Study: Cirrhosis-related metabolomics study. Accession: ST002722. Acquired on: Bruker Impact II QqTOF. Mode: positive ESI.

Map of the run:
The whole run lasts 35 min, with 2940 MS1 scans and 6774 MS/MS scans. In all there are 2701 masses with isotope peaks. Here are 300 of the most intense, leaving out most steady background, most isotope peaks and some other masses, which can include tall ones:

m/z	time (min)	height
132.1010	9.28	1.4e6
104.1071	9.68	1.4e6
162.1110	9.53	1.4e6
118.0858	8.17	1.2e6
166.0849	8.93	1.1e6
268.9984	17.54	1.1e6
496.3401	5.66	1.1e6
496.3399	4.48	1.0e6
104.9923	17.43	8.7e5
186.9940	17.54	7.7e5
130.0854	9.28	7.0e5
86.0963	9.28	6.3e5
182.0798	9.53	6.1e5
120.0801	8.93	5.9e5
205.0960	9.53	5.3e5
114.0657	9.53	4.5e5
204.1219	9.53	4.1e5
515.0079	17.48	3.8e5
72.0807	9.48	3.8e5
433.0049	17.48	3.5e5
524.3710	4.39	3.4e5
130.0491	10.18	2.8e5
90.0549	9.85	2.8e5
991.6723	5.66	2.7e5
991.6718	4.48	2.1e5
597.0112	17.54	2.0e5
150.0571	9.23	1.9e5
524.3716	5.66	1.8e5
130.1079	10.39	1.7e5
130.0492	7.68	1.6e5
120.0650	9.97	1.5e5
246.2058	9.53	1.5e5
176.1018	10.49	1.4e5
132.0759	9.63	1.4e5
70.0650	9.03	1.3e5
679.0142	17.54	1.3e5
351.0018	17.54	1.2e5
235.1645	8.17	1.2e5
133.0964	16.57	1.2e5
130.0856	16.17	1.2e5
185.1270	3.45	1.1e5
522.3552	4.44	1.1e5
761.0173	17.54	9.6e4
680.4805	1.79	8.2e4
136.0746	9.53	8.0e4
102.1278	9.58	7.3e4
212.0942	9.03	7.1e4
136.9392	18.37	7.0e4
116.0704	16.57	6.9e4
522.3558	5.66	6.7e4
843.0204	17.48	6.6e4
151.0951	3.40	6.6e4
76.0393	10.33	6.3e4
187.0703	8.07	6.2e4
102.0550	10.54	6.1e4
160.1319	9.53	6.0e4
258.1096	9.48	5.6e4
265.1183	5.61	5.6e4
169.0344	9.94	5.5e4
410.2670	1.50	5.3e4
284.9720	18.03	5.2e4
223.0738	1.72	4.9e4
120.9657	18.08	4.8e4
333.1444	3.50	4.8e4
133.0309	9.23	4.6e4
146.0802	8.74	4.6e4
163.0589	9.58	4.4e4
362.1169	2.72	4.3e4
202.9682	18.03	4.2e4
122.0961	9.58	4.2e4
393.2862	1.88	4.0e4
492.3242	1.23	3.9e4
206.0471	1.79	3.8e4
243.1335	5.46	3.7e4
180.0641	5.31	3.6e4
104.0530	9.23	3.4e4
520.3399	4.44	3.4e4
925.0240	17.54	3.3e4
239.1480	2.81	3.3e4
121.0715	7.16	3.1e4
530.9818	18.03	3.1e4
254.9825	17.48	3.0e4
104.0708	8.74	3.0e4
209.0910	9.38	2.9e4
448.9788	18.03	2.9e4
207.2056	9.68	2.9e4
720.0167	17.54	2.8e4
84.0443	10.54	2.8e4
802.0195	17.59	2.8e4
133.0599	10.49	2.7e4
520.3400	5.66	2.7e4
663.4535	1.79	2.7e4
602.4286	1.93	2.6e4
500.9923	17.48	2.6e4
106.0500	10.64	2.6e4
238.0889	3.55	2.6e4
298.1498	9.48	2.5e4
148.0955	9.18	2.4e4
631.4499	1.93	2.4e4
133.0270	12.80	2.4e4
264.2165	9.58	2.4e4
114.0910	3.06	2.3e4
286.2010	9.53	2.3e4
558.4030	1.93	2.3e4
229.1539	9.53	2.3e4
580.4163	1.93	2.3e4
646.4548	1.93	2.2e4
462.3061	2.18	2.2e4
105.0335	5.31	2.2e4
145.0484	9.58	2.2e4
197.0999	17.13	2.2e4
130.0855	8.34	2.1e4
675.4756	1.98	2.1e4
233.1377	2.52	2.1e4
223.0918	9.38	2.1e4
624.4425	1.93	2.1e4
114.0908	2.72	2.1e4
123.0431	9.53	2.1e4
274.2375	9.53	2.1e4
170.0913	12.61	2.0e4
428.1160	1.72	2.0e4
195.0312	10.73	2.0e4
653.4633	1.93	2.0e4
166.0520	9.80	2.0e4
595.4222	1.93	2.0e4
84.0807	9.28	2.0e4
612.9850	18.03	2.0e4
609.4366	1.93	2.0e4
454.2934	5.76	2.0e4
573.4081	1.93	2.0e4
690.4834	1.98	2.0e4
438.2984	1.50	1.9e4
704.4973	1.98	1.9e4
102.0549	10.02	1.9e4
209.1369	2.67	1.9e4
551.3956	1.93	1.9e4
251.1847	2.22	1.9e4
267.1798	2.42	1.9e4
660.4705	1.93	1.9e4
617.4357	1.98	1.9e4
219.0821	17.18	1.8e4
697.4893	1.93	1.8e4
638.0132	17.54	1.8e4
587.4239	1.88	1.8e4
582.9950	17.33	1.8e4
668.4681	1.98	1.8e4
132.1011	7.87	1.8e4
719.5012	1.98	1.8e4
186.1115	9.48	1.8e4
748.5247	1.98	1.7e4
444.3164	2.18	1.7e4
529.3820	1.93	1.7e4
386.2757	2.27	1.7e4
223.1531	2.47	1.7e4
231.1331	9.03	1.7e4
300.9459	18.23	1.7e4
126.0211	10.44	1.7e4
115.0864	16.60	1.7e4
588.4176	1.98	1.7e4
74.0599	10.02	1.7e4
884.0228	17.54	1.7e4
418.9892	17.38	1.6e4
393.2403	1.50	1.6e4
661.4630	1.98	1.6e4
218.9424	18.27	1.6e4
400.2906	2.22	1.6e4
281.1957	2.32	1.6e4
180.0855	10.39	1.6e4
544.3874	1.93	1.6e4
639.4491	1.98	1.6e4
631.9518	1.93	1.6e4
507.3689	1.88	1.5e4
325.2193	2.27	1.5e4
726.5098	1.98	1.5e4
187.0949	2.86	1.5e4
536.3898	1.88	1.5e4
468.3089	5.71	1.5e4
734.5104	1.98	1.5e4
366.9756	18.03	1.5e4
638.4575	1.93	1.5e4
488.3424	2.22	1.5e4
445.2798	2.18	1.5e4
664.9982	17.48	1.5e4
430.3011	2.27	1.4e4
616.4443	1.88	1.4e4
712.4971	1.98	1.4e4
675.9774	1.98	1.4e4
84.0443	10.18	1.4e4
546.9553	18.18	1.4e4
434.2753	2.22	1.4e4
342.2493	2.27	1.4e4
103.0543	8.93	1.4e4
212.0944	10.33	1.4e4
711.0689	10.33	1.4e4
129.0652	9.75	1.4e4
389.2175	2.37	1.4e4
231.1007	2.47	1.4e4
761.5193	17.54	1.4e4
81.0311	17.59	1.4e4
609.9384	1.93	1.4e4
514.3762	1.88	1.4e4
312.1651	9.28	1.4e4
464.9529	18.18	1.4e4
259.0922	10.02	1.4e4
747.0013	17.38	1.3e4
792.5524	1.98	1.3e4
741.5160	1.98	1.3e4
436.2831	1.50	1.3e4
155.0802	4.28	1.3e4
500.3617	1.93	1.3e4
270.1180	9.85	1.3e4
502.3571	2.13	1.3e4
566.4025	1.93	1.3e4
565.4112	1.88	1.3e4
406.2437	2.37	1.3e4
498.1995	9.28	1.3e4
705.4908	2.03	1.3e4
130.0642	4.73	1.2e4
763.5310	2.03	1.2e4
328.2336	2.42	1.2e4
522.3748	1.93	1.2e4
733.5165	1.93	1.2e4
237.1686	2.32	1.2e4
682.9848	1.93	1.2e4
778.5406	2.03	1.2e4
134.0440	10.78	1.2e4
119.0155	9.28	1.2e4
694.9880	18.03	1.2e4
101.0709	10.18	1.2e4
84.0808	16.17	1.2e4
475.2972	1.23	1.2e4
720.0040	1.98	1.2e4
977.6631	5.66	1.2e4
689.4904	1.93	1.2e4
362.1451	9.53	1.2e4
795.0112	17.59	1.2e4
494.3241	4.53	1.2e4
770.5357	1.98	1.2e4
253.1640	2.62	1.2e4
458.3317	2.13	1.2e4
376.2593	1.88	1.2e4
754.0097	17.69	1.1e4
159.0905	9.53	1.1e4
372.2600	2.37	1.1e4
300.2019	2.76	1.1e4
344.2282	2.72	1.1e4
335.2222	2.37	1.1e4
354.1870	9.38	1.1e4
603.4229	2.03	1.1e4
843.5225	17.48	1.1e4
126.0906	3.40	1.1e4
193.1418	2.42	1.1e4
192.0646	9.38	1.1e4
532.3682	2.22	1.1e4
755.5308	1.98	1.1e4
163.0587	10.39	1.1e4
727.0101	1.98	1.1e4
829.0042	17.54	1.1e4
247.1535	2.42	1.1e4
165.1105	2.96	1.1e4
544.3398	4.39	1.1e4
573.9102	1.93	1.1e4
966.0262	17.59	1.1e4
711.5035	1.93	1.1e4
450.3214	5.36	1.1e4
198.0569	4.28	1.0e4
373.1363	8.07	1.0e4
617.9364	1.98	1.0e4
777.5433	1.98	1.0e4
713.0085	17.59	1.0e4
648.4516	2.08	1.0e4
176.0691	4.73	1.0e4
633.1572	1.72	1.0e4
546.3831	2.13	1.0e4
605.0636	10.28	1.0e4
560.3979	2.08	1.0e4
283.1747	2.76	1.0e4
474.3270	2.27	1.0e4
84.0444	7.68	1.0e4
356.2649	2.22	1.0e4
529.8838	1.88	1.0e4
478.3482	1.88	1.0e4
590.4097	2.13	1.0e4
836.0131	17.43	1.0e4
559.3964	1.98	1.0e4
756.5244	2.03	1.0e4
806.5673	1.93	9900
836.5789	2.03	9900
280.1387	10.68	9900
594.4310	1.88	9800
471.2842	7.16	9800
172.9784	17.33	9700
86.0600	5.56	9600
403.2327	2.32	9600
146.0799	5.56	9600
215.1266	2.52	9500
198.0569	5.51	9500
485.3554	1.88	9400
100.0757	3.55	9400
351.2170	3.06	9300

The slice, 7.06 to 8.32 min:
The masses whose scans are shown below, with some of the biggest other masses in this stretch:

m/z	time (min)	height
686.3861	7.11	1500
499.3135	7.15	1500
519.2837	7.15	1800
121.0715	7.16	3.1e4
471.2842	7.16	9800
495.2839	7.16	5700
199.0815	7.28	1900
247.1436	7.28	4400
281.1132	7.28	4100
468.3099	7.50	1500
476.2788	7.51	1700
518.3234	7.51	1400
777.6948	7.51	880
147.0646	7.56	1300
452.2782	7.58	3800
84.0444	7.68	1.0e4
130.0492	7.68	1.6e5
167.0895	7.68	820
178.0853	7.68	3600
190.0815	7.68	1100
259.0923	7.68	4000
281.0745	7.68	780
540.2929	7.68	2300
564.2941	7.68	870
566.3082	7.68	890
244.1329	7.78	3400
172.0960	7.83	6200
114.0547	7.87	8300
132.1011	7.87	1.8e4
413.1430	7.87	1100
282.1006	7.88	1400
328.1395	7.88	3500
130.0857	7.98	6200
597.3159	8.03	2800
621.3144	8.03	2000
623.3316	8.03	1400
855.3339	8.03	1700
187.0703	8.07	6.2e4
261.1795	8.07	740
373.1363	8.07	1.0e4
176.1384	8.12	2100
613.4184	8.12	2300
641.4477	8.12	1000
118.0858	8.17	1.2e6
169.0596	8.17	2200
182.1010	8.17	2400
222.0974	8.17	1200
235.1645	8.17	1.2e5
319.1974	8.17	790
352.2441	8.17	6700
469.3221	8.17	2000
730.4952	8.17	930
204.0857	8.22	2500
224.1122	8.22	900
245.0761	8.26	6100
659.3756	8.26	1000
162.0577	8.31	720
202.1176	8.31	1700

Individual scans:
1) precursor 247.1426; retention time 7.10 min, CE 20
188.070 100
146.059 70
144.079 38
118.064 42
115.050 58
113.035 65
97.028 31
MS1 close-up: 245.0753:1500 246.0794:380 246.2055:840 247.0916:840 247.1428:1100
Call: Ion formula C14H19N2O2+; adduct and structure open.
Peaks: 97.028 C5H5O2+; 113.035 C4H5N2O2+; 115.050 C4H7N2O2+; 118.064 C8H8N+; 144.079 C10H10N+; 146.059 C9H8NO+; 188.070 C11H10NO2+ (C3H9N lost)

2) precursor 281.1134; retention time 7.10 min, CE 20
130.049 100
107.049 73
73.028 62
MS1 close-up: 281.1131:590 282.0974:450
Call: Likely formula C13H16N2O5 ([M+H]+, ion C13H17N2O5+). A better scan would help confirm this.
Peaks: 73.028 C3H5O2+; 107.049 C7H7O+; 130.049 C5H8NO3+
Chance of each structure for C13H16N2O5 [M+H]+: NC(=O)CCC(NC(=O)Cc1ccc(O)cc1)C(=O)O (in silico), p=0.19; 3-hydroxyphenylacetoylglutamine, NC(=O)CCC(NC(=O)Cc1cccc(O)c1)C(=O)O, p=0.07; not listed, p=0.74

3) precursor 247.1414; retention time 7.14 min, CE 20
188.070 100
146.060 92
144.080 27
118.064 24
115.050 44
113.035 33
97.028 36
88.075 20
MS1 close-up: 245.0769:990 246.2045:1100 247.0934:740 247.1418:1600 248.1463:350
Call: Ion formula C14H19N2O2+; adduct and structure open.
Peaks: 88.075 C4H10NO+; 97.028 C5H5O2+; 113.035 C4H5N2O2+; 115.050 C4H7N2O2+; 118.064 C8H8N+; 144.080 C10H10N+; 146.060 C9H8NO+; 188.070 C11H10NO2+ (C3H9N lost)

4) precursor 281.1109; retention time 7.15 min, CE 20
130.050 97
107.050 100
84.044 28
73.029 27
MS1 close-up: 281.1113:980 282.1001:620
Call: Likely formula C13H16N2O5 ([M+H]+, ion C13H17N2O5+).
Peaks: 73.029 C3H5O2+; 84.044 C4H6NO+; 107.050 C7H7O+; 130.050 C5H8NO3+
Chance of each structure for C13H16N2O5 [M+H]+: NC(=O)CCC(NC(=O)Cc1ccc(O)cc1)C(=O)O (in silico), p=0.21; 3-hydroxyphenylacetoylglutamine, NC(=O)CCC(NC(=O)Cc1cccc(O)c1)C(=O)O, p=0.08; not listed, p=0.71

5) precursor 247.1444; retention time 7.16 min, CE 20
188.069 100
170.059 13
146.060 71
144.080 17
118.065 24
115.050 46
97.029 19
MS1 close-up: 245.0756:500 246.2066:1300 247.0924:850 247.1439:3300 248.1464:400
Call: Ion formula C14H19N2O2+; adduct and structure open.
Peaks: 97.029 C5H5O2+; 115.050 C4H7N2O2+; 118.065 C8H8N+; 144.080 C10H10N+; 146.060 C9H8NO+; 170.059 C11H8NO+; 188.069 C11H10NO2+ (C3H9N lost)

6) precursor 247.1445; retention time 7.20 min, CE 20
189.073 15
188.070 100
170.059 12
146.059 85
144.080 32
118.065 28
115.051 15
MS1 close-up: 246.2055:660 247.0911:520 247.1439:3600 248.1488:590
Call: Ion formula C14H19N2O2+; adduct and structure open. Class: Carboxylic acids and derivatives.
Peaks: 115.051 C4H7N2O2+; 118.065 C8H8N+; 144.080 C10H10N+; 146.059 C9H8NO+; 170.059 C11H8NO+; 188.070 C11H10NO2+ (C3H9N lost)

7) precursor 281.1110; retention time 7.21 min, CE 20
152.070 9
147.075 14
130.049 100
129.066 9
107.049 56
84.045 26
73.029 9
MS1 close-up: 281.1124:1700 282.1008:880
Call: Likely formula C13H16N2O5 ([M+H]+, ion C13H17N2O5+). Class: Carboxylic acids and derivatives.
Peaks: 73.029 C3H5O2+; 84.045 C4H6NO+; 107.049 C7H7O+; 129.066 C5H9N2O2+; 130.049 C5H8NO3+; 147.075 C5H11N2O3+; 152.070 C8H10NO2+
Chance of each structure for C13H16N2O5 [M+H]+: NC(=O)CCC(NC(=O)Cc1ccc(O)cc1)C(=O)O (in silico), p=0.21; 3-hydroxyphenylacetoylglutamine, NC(=O)CCC(NC(=O)Cc1cccc(O)c1)C(=O)O, p=0.08; not listed, p=0.71

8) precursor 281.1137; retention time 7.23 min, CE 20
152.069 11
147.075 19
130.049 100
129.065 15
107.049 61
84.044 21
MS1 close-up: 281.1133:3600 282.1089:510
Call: Likely formula C13H16N2O5 ([M+H]+, ion C13H17N2O5+).
Peaks: 84.044 C4H6NO+; 107.049 C7H7O+; 129.065 C5H9N2O2+; 130.049 C5H8NO3+; 147.075 C5H11N2O3+; 152.069 C8H10NO2+
Chance of each structure for C13H16N2O5 [M+H]+: NC(=O)CCC(NC(=O)Cc1ccc(O)cc1)C(=O)O (in silico), p=0.21; 3-hydroxyphenylacetoylglutamine, NC(=O)CCC(NC(=O)Cc1cccc(O)c1)C(=O)O, p=0.08; not listed, p=0.71

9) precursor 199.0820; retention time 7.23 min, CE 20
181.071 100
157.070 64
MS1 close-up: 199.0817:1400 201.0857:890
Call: Likely formula C7H10N4O3 ([M+H]+, ion C7H11N4O3+). Class: Organonitrogen compounds. A better scan would help confirm this.
Peaks: 157.070 C5H9N4O2+ (C2H2O lost); 181.071 C7H9N4O2+ (H2O lost)

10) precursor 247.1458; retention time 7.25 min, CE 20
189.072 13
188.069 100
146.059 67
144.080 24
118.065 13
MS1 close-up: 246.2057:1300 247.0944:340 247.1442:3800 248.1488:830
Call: Ion formula C14H19N2O2+; adduct and structure open.
Peaks: 118.065 C8H8N+; 144.080 C10H10N+; 146.059 C9H8NO+; 188.069 C11H10NO2+ (C3H9N lost)

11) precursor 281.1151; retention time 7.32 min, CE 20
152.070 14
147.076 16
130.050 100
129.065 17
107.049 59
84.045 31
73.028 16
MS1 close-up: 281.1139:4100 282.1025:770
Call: Likely formula C13H16N2O5 ([M+H]+, ion C13H17N2O5+).
Peaks: 73.028 C3H5O2+; 84.045 C4H6NO+; 107.049 C7H7O+; 129.065 C5H9N2O2+; 130.050 C5H8NO3+; 147.076 C5H11N2O3+; 152.070 C8H10NO2+
Chance of each structure for C13H16N2O5 [M+H]+: NC(=O)CCC(NC(=O)Cc1ccc(O)cc1)C(=O)O (in silico), p=0.21; 3-hydroxyphenylacetoylglutamine, NC(=O)CCC(NC(=O)Cc1cccc(O)c1)C(=O)O, p=0.08; not listed, p=0.71

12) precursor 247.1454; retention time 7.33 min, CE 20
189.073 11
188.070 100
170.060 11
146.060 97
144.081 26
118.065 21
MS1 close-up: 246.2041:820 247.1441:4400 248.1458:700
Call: Ion formula C14H19N2O2+; adduct and structure open.
Peaks: 118.065 C8H8N+; 144.081 C10H10N+; 146.060 C9H8NO+; 170.060 C11H8NO+; 188.070 C11H10NO2+ (C3H9N lost)

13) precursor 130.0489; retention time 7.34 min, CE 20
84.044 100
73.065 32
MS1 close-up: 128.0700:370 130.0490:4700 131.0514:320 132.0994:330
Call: Ion formula C5H8NO3+; adduct and structure open.
Peaks: 84.044 C4H6NO+ (CH2O2 lost)
Chance of each structure for C5H7NO3 [M+H]+: 4-hydroxy-2,3-dihydro-1H-pyrrole-2-carboxylic acid, O=C(O)C1CC(O)=CN1, p=0.05; Pyroglutamic acid, O=C1CCC(C(=O)O)N1, p=0.05; 1-formylazetidine-2-carboxylic acid, O=CN1CCC1C(=O)O, p=0.04; not listed, p=0.86

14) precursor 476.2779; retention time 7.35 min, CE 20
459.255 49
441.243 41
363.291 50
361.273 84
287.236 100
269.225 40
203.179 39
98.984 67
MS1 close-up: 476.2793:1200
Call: Best ion formula, uncertain: C23H43NO7P+. A better scan would help confirm this.
Peaks: 98.984 H4O4P+; 203.179 C15H23+; 269.225 C20H29+; 287.236 C20H31O+; 441.243 C23H38O6P+ (H2O + NH3 lost)

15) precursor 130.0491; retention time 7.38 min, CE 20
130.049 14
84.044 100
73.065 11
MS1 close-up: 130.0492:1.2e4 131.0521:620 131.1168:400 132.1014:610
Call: Ion formula C5H8NO3+; adduct and structure open.
Peaks: 84.044 C4H6NO+ (CH2O2 lost); 130.049 C5H8NO3+ precursor

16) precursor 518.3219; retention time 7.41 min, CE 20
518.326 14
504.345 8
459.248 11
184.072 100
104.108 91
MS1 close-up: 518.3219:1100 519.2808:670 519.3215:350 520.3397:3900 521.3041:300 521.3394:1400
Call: Best ion formula, uncertain: C24H50NNaO7P+. Another ion of the same compound would help confirm this.
Peaks: 104.108 C5H14NO+; 459.248 C21H41NaO7P+ (C3H9N lost); 518.326 C24H50NNaO7P+ precursor

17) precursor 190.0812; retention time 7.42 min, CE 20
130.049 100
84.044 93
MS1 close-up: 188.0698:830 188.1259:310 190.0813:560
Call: Likely formula C6H11N3O4 ([M+H]+, ion C6H12N3O4+).
Peaks: 84.044 C4H6NO+; 130.049 C5H8NO3+ (CH4N2O lost)
Chance of each structure for C6H11N3O4 [M+H]+: 5-amino-2-(carbamoylamino)-5-oxopentanoic acid, NC(=O)CCC(NC(N)=O)C(=O)O, p=0.13; 2-Guanidinopentanedioic acid, NC(N)=NC(CCC(=O)O)C(=O)O, p=0.11; not listed, p=0.76

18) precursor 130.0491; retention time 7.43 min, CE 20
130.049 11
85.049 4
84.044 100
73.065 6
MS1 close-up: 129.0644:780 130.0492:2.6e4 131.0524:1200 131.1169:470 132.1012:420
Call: Ion formula C5H8NO3+; adduct and structure open.
Peaks: 84.044 C4H6NO+ (CH2O2 lost); 130.049 C5H8NO3+ precursor

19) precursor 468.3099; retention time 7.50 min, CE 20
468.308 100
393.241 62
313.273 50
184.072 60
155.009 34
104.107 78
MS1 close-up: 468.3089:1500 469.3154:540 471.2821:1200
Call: Best ion formula, uncertain: C22H47NO7P+.
Peaks: 104.107 C5H14NO+; 155.009 C3H8O5P+; 184.072 C5H15NO4P+; 313.273 C19H37O3+; 393.241 C19H38O6P+ (C3H9NO lost); 468.308 C22H47NO7P+ precursor

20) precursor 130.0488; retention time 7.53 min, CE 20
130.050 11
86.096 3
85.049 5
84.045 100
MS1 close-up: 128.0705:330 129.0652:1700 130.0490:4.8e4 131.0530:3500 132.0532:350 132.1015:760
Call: Ion formula C5H8NO3+; adduct and structure open. Class: Carboxylic acids and derivatives. May be an in-source fragment.
Peaks: 84.045 C4H6NO+ (CH2O2 lost); 130.050 C5H8NO3+ precursor

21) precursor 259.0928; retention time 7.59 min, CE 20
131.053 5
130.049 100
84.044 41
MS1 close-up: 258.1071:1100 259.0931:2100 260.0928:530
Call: This mass peaks at the same time as that of scan 13, and together they fit one molecule, C5H7NO3, as [M+H]+ there and [2M+H]+ here. That would make the ion C10H15N2O6+.
Peaks: 84.044 C4H6NO+; 130.049 C5H8NO3+

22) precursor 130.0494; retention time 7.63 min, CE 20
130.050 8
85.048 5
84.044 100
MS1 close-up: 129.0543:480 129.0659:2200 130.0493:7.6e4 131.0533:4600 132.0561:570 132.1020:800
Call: Ion formula C5H8NO3+; adduct and structure open. Class: Carboxylic acids and derivatives. May be an in-source fragment.
Peaks: 84.044 C4H6NO+ (CH2O2 lost); 130.050 C5H8NO3+ precursor

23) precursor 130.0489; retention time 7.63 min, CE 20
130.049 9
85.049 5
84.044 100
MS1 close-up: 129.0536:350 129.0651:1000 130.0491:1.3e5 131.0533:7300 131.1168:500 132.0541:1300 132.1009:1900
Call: Ion formula C5H8NO3+; adduct and structure open. May be an in-source fragment.
Peaks: 84.044 C4H6NO+ (CH2O2 lost); 130.049 C5H8NO3+ precursor

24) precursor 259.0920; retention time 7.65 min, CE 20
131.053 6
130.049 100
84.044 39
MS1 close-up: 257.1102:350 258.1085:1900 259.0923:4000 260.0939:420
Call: This mass peaks at the same time as that of scan 13, and together they fit one molecule, C5H7NO3, as [M+H]+ there and [2M+H]+ here. The ion is then C10H15N2O6+.
Peaks: 84.044 C4H6NO+; 130.049 C5H8NO3+

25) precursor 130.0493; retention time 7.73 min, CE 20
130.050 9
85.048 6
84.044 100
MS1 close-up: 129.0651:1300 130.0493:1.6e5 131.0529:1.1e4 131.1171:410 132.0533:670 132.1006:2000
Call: Ion formula C5H8NO3+; adduct and structure open. May be an in-source fragment.
Peaks: 84.044 C4H6NO+ (CH2O2 lost); 130.050 C5H8NO3+ precursor

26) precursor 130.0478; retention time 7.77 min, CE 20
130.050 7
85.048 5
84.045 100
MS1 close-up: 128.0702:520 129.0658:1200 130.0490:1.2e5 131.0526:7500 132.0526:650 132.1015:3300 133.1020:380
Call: Ion formula C5H8NO3+; adduct and structure open.
Peaks: 84.045 C4H6NO+ (CH2O2 lost); 130.050 C5H8NO3+ precursor

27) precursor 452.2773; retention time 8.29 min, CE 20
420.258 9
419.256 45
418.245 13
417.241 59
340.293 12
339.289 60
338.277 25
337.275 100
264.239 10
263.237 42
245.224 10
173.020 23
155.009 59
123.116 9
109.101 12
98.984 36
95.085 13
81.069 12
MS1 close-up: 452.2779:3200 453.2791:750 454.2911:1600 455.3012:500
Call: Best ion formula, uncertain: C21H43NO7P+.
Peaks: 81.069 C6H9+; 95.085 C7H11+; 98.984 H4O4P+; 109.101 C8H13+; 123.116 C9H15+; 155.009 C3H8O5P+; 173.020 C3H10O6P+; 245.224 C18H29+; 263.237 C18H31O+; 417.241 C21H38O6P+ (H2O + NH3 lost)

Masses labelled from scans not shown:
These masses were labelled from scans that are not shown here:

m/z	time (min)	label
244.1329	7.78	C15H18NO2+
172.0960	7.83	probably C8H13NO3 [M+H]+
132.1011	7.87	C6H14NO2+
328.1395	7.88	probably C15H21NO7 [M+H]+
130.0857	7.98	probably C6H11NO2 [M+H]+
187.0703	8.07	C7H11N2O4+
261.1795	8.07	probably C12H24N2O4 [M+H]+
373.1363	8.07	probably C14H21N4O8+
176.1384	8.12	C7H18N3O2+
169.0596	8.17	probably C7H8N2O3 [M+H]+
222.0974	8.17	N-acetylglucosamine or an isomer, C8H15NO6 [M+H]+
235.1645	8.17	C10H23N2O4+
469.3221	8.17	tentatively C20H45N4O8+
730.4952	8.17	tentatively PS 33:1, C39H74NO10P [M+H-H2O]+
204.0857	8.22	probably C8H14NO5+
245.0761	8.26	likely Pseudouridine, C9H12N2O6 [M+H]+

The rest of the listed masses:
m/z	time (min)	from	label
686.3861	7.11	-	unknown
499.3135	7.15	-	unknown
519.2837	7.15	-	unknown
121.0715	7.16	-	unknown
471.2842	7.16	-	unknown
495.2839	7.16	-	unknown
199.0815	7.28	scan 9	probably C7H10N4O3 [M+H]+
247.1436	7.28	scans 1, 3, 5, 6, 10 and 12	C14H19N2O2+
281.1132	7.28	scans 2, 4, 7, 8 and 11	probably C13H16N2O5 [M+H]+
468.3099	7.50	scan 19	tentatively C22H47NO7P+
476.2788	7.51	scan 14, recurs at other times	tentatively C23H43NO7P+ (perhaps background, or a peak's tail)
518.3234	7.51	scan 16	tentatively C24H50NNaO7P+
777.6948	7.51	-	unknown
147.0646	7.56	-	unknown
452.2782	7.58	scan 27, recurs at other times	tentatively C21H43NO7P+ (perhaps background, or a peak's tail)
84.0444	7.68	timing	probably an in-source fragment of the molecule that gives 130.0492 (C5H7NO3)
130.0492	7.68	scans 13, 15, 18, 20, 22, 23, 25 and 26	C5H8NO3+, which with 259.0923, 281.0745 and 84.0444 fits [M+H]+ of C5H7NO3
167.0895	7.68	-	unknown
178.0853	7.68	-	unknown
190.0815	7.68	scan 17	probably C6H11N3O4 [M+H]+
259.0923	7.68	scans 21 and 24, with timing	probably [2M+H]+ of the molecule that gives 130.0492 (C5H7NO3)
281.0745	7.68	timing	probably [2M+Na]+ of the molecule that gives 130.0492 (C5H7NO3)
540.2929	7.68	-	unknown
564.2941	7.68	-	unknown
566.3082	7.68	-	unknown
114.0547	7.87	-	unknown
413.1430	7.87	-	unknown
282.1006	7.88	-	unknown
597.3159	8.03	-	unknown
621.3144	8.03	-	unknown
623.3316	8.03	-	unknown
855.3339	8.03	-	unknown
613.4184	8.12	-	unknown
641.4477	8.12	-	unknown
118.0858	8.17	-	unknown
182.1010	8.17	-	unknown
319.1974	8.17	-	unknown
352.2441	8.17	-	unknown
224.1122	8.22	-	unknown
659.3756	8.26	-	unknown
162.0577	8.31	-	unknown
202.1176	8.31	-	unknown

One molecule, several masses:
- At 7.68 min, 4 masses probably come from one molecule, C5H7NO3: 130.0492 [M+H]+, 259.0923 [2M+H]+, 281.0745 [2M+Na]+ and 84.0444 fragment.